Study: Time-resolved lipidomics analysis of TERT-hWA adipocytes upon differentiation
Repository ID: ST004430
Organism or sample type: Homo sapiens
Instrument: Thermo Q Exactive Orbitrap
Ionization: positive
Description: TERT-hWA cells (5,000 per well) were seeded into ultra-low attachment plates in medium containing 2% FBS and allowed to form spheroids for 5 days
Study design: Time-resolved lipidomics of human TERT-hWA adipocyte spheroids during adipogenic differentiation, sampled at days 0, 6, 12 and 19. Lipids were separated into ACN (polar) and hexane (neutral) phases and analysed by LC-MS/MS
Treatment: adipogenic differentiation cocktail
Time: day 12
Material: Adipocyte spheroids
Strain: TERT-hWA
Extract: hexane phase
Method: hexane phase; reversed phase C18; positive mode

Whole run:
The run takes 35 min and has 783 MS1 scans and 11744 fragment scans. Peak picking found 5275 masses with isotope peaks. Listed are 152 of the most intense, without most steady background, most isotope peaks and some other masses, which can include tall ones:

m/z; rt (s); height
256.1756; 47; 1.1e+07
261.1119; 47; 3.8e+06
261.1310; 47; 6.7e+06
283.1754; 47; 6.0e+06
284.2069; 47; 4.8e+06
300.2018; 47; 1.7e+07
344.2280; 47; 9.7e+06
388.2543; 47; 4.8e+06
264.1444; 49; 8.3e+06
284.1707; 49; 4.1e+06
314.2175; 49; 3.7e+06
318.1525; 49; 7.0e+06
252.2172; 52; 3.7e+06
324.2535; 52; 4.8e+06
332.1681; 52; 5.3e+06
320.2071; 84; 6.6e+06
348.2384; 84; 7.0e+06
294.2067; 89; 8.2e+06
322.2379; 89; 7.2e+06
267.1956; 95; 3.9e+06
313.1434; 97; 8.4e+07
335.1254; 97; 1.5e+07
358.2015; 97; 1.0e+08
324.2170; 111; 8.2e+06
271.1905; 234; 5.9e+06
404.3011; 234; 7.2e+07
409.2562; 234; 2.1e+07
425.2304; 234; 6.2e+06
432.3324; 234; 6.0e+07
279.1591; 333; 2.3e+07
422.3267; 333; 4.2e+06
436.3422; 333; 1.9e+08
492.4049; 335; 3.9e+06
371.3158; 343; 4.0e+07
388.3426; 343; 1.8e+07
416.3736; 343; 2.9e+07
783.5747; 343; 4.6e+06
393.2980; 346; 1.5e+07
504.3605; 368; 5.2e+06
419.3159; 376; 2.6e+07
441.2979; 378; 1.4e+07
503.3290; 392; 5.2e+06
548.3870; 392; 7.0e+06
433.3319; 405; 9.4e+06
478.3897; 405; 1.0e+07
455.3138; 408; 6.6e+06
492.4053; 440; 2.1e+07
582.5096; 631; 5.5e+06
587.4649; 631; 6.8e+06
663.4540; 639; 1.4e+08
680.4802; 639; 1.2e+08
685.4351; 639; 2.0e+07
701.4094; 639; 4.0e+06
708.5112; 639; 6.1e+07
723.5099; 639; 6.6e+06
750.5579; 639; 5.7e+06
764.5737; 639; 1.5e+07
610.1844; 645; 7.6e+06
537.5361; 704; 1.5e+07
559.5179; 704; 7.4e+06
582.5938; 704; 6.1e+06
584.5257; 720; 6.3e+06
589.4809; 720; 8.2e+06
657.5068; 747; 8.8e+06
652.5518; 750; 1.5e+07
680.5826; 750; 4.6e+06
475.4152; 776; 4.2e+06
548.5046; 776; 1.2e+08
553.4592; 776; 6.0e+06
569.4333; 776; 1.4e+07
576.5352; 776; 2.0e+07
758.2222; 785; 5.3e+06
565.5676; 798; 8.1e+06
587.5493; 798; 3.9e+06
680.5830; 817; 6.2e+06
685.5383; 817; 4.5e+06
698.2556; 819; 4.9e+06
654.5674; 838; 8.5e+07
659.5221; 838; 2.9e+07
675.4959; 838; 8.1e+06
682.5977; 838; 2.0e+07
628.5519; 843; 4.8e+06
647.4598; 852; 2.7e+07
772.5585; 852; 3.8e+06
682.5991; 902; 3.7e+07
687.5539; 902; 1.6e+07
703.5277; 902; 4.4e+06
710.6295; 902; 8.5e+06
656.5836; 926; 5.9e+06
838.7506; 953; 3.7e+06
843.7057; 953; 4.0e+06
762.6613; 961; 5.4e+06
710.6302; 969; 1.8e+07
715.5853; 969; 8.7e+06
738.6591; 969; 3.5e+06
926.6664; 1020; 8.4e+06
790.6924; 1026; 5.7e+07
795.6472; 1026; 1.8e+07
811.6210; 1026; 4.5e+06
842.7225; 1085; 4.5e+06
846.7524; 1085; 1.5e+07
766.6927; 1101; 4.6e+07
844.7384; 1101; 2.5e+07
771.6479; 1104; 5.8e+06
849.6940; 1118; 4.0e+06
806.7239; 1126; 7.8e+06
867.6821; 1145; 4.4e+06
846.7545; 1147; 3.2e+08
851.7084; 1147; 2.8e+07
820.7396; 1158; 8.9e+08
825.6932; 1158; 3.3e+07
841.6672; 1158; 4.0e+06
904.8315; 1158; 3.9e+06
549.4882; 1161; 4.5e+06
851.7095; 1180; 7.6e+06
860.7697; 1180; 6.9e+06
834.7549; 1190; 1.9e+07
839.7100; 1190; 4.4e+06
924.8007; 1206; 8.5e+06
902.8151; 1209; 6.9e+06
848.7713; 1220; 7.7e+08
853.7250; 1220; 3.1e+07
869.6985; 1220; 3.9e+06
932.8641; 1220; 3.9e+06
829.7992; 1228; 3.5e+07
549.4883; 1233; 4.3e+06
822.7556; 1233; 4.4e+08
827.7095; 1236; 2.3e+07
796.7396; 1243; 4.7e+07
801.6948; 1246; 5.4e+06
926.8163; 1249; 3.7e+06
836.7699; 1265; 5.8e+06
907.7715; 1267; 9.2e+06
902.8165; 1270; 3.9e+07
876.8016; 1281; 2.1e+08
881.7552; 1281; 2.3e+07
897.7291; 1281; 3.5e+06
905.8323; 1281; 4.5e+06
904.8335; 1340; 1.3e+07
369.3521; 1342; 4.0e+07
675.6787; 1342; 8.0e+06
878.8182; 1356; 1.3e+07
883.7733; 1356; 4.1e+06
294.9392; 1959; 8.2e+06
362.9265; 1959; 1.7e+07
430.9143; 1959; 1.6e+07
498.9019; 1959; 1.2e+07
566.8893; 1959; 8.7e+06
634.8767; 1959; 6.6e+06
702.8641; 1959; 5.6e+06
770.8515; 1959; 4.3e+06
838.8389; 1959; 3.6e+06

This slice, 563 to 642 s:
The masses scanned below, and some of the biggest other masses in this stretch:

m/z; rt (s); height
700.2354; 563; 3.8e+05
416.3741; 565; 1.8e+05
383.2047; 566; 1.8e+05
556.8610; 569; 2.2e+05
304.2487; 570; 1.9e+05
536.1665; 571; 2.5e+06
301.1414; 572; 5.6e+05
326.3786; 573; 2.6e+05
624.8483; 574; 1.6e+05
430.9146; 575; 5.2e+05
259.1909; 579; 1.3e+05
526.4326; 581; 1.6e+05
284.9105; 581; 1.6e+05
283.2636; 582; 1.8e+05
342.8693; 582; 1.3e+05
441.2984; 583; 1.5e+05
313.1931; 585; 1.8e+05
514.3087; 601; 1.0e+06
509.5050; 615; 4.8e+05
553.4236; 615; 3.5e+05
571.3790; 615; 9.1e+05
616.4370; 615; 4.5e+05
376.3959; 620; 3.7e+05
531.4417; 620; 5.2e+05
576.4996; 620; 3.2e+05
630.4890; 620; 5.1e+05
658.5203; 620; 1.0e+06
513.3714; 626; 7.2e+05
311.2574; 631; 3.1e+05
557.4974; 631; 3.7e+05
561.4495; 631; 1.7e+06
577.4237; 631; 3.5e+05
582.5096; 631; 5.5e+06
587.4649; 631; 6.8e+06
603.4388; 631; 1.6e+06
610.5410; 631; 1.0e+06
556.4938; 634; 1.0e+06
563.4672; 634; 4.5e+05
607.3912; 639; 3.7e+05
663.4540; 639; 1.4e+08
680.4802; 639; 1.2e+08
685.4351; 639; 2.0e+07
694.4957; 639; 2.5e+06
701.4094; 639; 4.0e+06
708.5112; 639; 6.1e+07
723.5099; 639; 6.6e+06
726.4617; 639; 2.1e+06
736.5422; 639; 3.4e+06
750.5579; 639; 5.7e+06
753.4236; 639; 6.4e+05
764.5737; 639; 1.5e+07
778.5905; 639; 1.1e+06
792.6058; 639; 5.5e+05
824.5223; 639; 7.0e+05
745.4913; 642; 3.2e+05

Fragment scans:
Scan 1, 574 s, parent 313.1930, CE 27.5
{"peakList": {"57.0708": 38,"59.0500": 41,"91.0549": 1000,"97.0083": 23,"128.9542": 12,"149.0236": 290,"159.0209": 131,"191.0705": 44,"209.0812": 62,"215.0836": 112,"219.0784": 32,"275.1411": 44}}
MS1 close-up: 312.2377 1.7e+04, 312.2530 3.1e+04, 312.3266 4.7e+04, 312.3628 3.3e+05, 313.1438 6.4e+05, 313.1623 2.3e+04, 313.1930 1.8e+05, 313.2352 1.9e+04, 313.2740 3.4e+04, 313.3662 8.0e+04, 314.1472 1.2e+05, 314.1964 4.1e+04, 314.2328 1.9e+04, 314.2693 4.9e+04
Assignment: Fragments with one fitting formula: 91.0549 C7H7+. Often a marker: 91.0549 (benzyl or tropylium); isomers are possible. Tentative formulas, best first: C17H30O3P+, score 0.32. The spectrum may be mixed.

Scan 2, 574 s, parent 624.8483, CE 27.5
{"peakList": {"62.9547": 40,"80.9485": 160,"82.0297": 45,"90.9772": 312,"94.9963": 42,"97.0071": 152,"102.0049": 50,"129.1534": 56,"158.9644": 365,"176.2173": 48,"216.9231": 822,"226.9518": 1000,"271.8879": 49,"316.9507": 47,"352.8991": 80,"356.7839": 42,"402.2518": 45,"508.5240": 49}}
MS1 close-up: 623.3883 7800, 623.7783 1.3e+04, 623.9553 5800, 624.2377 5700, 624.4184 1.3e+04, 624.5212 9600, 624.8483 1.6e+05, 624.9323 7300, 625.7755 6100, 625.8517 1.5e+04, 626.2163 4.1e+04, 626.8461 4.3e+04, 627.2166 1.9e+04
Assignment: Likely inorganic or metal-containing ion.

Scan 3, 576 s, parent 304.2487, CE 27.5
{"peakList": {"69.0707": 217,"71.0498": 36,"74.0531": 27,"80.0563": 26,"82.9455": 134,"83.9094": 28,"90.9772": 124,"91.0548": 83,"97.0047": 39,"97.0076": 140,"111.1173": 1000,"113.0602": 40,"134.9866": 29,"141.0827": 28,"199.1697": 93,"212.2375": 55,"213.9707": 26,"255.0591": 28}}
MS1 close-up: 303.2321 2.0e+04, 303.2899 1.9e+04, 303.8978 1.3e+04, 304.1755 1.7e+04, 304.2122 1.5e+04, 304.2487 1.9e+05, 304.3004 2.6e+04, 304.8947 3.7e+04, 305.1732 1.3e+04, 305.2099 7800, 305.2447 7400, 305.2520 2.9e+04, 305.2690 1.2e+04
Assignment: [M+NH4]+ of C16H30O4, probably 2,2,4-Trimethyl-1,3-pentadienol diisobutyrate, CC(C)C(=O)OCC(C)(C)C(OC(=O)C(C)C)C(C)C. Likely class: Carboxylic acids and derivatives.
Fragment ions:
- 212.2375 = C14H30N+ (C2H4O4 lost)
- 199.1697 = C12H23O2+ (C4H11NO2 lost)
- 113.0602 = C6H9O2+
- 111.1173 = C8H15+ (C8H19NO4 lost)
- 91.0548 = C7H7+
- 69.0707 = C5H9+
Candidates for C16H30O4 [M+NH4]+, with the chance of each:
- 0.85 2,2,4-Trimethyl-1,3-pentadienol diisobutyrate, CC(C)C(=O)OCC(C)(C)C(OC(=O)C(C)C)C(C)C
- 0.04 (3-butanoyloxy-2,2,4-trimethylpentyl) butanoate, CCCC(=O)OCC(C)(C)C(OC(=O)CCC)C(C)C
- 0.11 none of these

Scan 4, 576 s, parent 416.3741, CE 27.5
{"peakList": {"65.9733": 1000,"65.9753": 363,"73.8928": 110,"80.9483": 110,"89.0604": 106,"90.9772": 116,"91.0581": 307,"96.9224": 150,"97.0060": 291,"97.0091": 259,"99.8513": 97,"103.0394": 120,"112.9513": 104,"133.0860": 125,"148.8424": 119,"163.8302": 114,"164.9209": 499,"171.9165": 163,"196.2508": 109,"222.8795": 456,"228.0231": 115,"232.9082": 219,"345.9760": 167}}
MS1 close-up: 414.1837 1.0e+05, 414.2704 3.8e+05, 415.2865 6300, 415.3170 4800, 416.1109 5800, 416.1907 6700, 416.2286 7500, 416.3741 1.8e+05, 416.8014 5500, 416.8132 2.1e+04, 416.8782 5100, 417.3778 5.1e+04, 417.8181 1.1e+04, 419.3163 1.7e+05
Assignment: Ion formula probably C24H50NO4+. This scan alone may not settle the call. Much of the strong signal is not assigned to this ion.

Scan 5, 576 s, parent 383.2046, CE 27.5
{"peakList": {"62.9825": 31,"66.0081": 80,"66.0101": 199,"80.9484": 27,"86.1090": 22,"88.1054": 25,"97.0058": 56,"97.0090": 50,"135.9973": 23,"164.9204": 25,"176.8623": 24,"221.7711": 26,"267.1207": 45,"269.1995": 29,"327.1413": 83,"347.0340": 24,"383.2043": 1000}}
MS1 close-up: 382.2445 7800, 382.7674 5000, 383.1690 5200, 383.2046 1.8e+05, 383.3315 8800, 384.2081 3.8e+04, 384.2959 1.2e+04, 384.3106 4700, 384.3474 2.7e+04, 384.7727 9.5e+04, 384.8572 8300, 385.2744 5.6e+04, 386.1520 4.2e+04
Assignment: [M+Na]+ of C18H32O7, probably Tributyl citrate, CCCCOC(=O)CC(O)(CC(=O)OCCCC)C(=O)OCCCC. Likely class: Carboxylic acids and derivatives. This scan alone may not settle the call.
Fragment ions:
- 383.2043 = C18H32NaO7+ (precursor)
- 267.1207 = C12H20NaO5+ (C6H12O2 lost)
- 66.0101 = C4H2O+•
Candidates for C18H32O7 [M+Na]+, with the chance of each:
- 0.79 Tributyl citrate, CCCCOC(=O)CC(O)(CC(=O)OCCCC)C(=O)OCCCC
- 0.06 tris(2-methylpropyl) 2-hydroxypropane-1,2,3-tricarboxylate, CC(C)COC(=O)CC(O)(CC(=O)OCC(C)C)C(=O)OCC(C)C
- 0.15 none of these

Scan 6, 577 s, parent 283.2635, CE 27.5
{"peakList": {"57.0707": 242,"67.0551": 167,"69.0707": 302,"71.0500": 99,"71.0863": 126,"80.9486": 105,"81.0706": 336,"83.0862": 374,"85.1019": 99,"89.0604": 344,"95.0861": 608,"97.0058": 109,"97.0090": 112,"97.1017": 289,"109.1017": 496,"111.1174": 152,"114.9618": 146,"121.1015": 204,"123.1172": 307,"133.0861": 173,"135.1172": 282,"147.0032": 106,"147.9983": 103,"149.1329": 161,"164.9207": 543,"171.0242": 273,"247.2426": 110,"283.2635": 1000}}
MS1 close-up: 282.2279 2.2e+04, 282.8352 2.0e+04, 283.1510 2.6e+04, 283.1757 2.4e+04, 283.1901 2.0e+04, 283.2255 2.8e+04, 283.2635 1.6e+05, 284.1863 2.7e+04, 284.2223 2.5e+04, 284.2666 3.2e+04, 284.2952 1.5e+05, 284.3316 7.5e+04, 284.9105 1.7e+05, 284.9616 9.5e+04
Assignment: Ion C18H35O2+, likely [M+H]+ of C18H34O2; structure open.
Fragment ions:
- 283.2635 = C18H35O2+ (precursor)
- 247.2426 = C18H31+ (2 H2O lost)
- 149.1329 = C11H17+
- 135.1172 = C10H15+
- 123.1172 = C9H15+ (C9H20O2 lost)
- 121.1015 = C9H13+
- 111.1174 = C8H15+ (C10H20O2 lost)
- 109.1017 = C8H13+ (C10H22O2 lost)
- 97.1017 = C7H13+ (C11H22O2 lost)
- 95.0861 = C7H11+ (C11H24O2 lost)
- 85.1019 = C6H13+ (C12H22O2 lost)
- 83.0862 = C6H11+
- 81.0706 = C6H9+
- 71.0863 = C5H11+
- 71.0500 = C4H7O+
- 69.0707 = C5H9+
- 67.0551 = C5H7+
- 57.0707 = C4H9+

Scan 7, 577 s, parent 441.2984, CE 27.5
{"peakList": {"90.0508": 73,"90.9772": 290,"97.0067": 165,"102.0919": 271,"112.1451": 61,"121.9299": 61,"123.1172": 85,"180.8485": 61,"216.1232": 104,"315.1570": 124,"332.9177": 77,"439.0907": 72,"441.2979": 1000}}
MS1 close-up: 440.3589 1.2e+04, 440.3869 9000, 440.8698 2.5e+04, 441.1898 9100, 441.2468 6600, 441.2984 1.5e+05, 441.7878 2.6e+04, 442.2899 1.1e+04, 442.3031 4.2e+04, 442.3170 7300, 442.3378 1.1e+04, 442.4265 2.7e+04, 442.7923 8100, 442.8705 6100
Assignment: The ion is C26H42NaO4+. This scan alone may not settle the call.

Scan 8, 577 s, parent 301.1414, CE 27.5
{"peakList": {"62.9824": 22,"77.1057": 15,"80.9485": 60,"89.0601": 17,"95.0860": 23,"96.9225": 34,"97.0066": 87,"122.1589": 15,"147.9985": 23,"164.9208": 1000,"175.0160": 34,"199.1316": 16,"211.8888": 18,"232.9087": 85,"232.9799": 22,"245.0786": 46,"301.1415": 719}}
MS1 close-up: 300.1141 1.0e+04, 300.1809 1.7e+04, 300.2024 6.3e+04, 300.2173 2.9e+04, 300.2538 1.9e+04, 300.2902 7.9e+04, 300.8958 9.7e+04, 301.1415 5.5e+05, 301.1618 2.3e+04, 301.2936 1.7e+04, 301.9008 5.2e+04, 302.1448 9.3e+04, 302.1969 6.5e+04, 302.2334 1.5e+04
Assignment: The ion is C16H22NaO4+. This ion alone may not settle the call. Much of the strong signal is not assigned to this ion.

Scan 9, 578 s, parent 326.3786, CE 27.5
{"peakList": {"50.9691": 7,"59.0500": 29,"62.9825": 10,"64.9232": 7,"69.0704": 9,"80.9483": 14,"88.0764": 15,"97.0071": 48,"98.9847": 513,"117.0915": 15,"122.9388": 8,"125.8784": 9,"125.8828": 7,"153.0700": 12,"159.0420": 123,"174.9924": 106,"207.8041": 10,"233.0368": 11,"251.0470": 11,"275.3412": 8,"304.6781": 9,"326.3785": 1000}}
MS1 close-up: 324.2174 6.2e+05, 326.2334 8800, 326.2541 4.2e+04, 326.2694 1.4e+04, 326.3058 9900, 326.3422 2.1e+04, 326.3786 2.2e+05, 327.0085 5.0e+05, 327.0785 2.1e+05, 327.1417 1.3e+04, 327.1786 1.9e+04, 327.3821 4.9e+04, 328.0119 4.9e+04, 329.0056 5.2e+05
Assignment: Ion formula probably C22H48N+.

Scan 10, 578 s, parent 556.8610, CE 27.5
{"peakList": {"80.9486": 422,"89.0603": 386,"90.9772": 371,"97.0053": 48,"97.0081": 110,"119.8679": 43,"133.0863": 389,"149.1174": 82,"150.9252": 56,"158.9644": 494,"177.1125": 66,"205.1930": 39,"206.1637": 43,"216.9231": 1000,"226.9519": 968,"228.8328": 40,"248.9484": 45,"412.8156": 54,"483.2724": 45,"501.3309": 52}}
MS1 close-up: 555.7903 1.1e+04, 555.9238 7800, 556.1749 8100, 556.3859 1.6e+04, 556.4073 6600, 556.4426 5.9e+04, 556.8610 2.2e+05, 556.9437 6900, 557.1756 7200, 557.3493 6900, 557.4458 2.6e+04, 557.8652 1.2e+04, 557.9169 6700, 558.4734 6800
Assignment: Likely inorganic or metal-containing ion.

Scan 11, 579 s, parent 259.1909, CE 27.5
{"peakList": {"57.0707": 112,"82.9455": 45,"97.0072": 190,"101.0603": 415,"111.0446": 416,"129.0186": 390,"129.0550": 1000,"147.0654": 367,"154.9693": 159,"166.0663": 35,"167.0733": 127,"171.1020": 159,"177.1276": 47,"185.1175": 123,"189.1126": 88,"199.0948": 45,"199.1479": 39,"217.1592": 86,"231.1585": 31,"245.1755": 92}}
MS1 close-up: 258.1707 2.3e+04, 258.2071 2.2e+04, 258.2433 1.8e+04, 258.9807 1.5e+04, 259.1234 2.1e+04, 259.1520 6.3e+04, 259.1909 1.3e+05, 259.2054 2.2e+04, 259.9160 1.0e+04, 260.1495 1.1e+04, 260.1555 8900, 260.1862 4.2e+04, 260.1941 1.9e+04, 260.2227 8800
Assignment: Ion C14H27O4+, likely [M+H]+ of C14H26O4; structure open. Likely class: Fatty Acyls. The spectrum may be mixed.
Fragment ions:
- 245.1755 = C13H25O4+ (CH2 lost)
- 189.1126 = C9H17O4+ (C5H10 lost)
- 185.1175 = C10H17O3+ (C4H10O lost)
- 177.1276 = C12H17O+
- 171.1020 = C9H15O3+ (C5H12O lost)
- 147.0654 = C6H11O4+ (C8H16 lost)
- 129.0550 = C6H9O3+ (C8H18O lost)
- 111.0446 = C6H7O2+
- 101.0603 = C5H9O2+ (C9H18O2 lost)
- 57.0707 = C4H9+

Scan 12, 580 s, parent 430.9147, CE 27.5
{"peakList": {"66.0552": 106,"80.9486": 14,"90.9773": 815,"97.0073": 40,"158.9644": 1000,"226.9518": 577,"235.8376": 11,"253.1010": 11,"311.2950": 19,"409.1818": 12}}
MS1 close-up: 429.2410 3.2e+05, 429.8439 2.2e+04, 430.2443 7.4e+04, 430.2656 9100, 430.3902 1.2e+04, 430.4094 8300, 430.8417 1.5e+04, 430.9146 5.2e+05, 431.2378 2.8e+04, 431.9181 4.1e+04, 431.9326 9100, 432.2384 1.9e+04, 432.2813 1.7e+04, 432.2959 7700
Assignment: Likely salt cluster ion.

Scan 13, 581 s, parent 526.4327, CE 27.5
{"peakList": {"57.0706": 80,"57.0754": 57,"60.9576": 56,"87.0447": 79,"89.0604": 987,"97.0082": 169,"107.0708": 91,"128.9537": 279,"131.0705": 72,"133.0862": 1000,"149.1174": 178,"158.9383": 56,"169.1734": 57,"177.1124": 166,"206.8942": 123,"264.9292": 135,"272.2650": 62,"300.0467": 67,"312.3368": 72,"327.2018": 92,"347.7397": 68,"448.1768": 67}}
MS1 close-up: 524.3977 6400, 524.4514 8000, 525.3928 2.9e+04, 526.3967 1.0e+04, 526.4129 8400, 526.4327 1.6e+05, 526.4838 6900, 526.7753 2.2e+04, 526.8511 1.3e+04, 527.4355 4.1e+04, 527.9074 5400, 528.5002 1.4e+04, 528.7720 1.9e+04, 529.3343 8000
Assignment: Ion C27H60NO8+, likely [M+NH4]+ of C27H56O8; structure open.
Fragment ions:
- 327.2018 = C14H31O8+ (C13H29N lost)
- 149.1174 = C7H17O3+
- 131.0705 = C6H11O3+
- 107.0708 = C4H11O3+
- 87.0447 = C4H7O2+
- 57.0706 = C4H9+
Candidates for C27H56O8 [M+NH4]+, with the chance of each:
- 0.27 CCCCCCCCCCCCCOCCOCCOCCOCCOCCOCCOCCO
- 0.07 CC(C)CCCCCCCCCCOCCOCCOCCOCCOCCOCCOCCO
- 0.04 CCCCCCCCCCCC(C)OCCOCCOCCOCCOCCOCCOCCO (in silico)
- 0.62 none of these

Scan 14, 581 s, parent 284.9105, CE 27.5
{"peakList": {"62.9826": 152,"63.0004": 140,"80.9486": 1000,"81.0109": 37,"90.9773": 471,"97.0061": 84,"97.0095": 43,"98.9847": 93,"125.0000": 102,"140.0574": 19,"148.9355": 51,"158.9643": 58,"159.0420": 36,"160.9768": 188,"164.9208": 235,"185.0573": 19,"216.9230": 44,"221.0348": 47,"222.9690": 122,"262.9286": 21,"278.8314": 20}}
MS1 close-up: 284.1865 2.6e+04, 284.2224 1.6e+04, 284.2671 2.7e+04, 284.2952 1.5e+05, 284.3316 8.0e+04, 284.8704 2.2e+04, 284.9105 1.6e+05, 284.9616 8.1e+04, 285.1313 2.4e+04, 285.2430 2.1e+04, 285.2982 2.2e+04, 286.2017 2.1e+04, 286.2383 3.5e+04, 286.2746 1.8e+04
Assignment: Likely inorganic or metal-containing ion. The spectrum may be mixed.

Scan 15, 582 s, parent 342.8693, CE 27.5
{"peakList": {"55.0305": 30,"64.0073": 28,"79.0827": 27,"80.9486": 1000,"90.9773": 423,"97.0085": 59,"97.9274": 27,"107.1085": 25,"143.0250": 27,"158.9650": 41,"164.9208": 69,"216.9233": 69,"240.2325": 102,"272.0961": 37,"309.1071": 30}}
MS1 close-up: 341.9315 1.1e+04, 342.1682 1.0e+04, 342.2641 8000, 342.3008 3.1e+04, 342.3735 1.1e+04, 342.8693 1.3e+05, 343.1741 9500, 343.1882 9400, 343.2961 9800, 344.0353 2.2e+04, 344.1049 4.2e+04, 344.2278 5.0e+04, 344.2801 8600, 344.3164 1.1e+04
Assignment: Likely inorganic or metal-containing ion.

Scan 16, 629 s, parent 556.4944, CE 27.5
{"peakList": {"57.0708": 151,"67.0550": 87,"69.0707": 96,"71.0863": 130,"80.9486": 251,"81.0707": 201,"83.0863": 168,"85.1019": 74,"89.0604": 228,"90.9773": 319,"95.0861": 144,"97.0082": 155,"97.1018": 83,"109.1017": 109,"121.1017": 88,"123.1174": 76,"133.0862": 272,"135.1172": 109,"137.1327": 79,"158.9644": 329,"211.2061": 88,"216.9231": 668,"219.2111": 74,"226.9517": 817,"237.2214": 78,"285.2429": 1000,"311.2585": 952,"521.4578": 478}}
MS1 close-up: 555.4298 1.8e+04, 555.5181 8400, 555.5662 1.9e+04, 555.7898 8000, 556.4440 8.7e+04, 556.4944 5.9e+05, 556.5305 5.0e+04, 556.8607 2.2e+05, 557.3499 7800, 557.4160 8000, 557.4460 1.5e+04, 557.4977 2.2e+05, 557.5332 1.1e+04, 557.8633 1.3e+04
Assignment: [M+NH4]+ of DG 14:0_16:1, C33H62O5 (rule-based lipid annotation). Double-bond positions are not determined.
Fragment ions:
- 521.4578 = C33H61O4+ (H2O + NH3 lost)
- 311.2585 = C19H35O3+
- 285.2429 = C17H33O3+
- 237.2214 = C16H29O+
- 219.2111 = C16H27+
- 211.2061 = C14H27O+
- 137.1327 = C10H17+
- 135.1172 = C10H15+
- 123.1174 = C9H15+
- 121.1017 = C9H13+
- 109.1017 = C8H13+
- 97.1018 = C7H13+
- 95.0861 = C7H11+
- 85.1019 = C6H13+
- 83.0863 = C6H11+
- 81.0707 = C6H9+
- 71.0863 = C5H11+
- 69.0707 = C5H9+
- 67.0550 = C5H7+
- 57.0708 = C4H9+

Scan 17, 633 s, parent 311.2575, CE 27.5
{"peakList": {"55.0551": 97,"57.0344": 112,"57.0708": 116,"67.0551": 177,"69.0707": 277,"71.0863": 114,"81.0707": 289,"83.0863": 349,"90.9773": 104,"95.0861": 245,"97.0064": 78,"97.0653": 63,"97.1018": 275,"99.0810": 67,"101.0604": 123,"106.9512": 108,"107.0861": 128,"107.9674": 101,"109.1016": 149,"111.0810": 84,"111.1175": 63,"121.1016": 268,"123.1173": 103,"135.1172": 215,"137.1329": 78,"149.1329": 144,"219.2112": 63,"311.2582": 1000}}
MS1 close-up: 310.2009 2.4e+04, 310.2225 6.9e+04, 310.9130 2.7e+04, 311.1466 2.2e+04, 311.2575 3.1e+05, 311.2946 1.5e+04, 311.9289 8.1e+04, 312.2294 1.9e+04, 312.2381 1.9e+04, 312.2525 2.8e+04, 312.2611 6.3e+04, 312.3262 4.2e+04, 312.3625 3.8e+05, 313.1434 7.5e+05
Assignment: The ion is C19H35O3+. Likely class: Glycerolipids. Possibly formed in the source.
Fragment ions:
- 311.2582 = C19H35O3+ (precursor)
- 219.2112 = C16H27+ (C3H8O3 lost)
- 149.1329 = C11H17+ (C8H18O3 lost)
- 137.1329 = C10H17+ (C9H18O3 lost)
- 135.1172 = C10H15+ (C9H20O3 lost)
- 123.1173 = C9H15+ (C10H20O3 lost)
- 121.1016 = C9H13+ (C10H22O3 lost)
- 111.1175 = C8H15+
- 111.0810 = C7H11O+
- 109.1016 = C8H13+
- 107.0861 = C8H11+
- 101.0604 = C5H9O2+
- 99.0810 = C6H11O+
- 97.1018 = C7H13+
- 97.0653 = C6H9O+
- 95.0861 = C7H11+
- 83.0863 = C6H11+
- 81.0707 = C6H9+
- 71.0863 = C5H11+
- 69.0707 = C5H9+
- 67.0551 = C5H7+
- 57.0708 = C4H9+
- 57.0344 = C3H5O+
- 55.0551 = C4H7+

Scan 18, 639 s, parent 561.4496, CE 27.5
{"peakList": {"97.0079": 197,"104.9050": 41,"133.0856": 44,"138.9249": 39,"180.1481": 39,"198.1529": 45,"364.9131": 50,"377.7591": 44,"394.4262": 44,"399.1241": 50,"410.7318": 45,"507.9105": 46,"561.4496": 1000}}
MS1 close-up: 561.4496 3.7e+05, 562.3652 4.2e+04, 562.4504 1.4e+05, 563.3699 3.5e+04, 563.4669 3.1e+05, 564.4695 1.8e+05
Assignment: Appears at about the same time as scan 16, and together they fit one molecule, C33H62O5, as [M+NH4]+ there and [M+Na]+ here. So this ion is probably C33H62NaO5+.

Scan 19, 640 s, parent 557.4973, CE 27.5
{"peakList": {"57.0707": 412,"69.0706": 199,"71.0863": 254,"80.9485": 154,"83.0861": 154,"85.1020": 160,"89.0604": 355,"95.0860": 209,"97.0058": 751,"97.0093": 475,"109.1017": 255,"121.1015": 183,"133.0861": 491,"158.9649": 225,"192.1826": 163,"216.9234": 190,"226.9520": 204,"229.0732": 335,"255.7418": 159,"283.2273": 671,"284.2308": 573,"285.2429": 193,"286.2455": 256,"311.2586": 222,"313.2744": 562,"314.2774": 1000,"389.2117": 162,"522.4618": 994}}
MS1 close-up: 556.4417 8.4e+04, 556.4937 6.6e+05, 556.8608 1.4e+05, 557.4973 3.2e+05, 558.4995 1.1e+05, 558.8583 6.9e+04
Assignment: The ion is C33H66NO5+. What was isolated is the M+1 isotope of that ion.

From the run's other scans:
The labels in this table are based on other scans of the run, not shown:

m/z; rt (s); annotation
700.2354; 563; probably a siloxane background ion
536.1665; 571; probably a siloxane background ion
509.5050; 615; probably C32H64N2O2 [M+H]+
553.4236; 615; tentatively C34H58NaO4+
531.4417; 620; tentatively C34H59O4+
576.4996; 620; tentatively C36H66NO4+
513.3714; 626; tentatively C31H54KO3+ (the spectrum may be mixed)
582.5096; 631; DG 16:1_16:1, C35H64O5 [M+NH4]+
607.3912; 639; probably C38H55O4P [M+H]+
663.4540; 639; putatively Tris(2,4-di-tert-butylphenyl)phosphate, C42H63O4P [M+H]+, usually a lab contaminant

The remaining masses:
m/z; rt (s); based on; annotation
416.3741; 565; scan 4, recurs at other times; tentatively C24H50NO4+ (the spectrum may be mixed) (perhaps background, or a peak's tail)
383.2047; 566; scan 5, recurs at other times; likely Tributyl citrate, C18H32O7 [M+Na]+, usually a lab contaminant (perhaps background, or a peak's tail)
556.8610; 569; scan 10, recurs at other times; probably an inorganic or metal-containing ion (perhaps background, or a peak's tail)
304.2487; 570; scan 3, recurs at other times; likely 2,2,4-Trimethyl-1,3-pentadienol diisobutyrate, C16H30O4 [M+NH4]+, usually a lab contaminant (perhaps background, or a peak's tail)
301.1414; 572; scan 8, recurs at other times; probably C16H22NaO4+ (the spectrum may be mixed) (perhaps background, or a peak's tail)
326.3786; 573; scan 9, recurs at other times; tentatively C22H48N+ (perhaps background, or a peak's tail)
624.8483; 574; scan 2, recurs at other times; probably an inorganic or metal-containing ion (perhaps background, or a peak's tail)
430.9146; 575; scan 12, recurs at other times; probably a salt cluster ion (perhaps background, or a peak's tail)
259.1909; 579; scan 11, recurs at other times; probably C14H26O4 [M+H]+ (the spectrum may be mixed) (perhaps background, or a peak's tail)
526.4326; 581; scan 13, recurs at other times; probably C27H56O8 [M+NH4]+ (perhaps background, or a peak's tail)
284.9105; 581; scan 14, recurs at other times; probably an inorganic or metal-containing ion (perhaps background, or a peak's tail)
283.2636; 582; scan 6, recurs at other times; probably C18H34O2 [M+H]+ (perhaps background, or a peak's tail)
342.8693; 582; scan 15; probably an inorganic or metal-containing ion
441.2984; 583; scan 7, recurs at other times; probably C26H42NaO4+ (perhaps background, or a peak's tail)
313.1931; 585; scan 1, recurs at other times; unassigned (perhaps background, or a peak's tail)
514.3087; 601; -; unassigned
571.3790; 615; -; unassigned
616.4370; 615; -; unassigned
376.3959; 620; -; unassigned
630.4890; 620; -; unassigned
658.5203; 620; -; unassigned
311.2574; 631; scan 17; C19H35O3+
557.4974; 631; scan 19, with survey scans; probably an isotope peak of 556.4938
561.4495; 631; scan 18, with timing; probably [M+Na]+ of the molecule that gives 556.4938 (DG 14:0_16:1)
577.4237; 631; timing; probably [M+K]+ of the molecule that gives 556.4938 (DG 14:0_16:1)
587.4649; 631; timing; probably [M+Na]+ of the molecule that gives 582.5096 (DG 16:1_16:1)
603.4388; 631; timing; probably [M+K]+ of the molecule that gives 582.5096 (DG 16:1_16:1)
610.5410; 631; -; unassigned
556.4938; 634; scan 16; DG 14:0_16:1, C33H62O5 [M+NH4]+
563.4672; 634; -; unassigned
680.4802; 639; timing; probably [M+NH4]+ of the molecule that gives 663.4540 (putatively Tris(2,4-di-tert-butylphenyl)phosphate), usually a lab contaminant
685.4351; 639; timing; probably [M+Na]+ of the molecule that gives 663.4540 (putatively Tris(2,4-di-tert-butylphenyl)phosphate), usually a lab contaminant
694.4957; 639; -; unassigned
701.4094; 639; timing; probably [M+K]+ of the molecule that gives 663.4540 (putatively Tris(2,4-di-tert-butylphenyl)phosphate), usually a lab contaminant
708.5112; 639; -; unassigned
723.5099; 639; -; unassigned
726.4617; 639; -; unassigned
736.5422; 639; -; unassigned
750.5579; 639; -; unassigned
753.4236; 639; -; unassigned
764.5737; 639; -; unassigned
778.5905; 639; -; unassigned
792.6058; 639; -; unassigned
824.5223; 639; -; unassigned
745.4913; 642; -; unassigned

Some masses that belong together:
- At 631 s, 3 masses probably come from one molecule, DG 16:1_16:1 (C35H64O5): 582.5096 [M+NH4]+, 587.4649 [M+Na]+ and 603.4388 [M+K]+.
- At 634 s, 3 masses probably come from one molecule, DG 14:0_16:1 (C33H62O5): 556.4938 [M+NH4]+, 561.4495 [M+Na]+ and 577.4237 [M+K]+.
- At 639 s, 4 masses probably come from one molecule, putatively Tris(2,4-di-tert-butylphenyl)phosphate (C42H63O4P), usually a lab contaminant: 663.4540 [M+H]+, 685.4351 [M+Na]+, 680.4802 [M+NH4]+ and 701.4094 [M+K]+.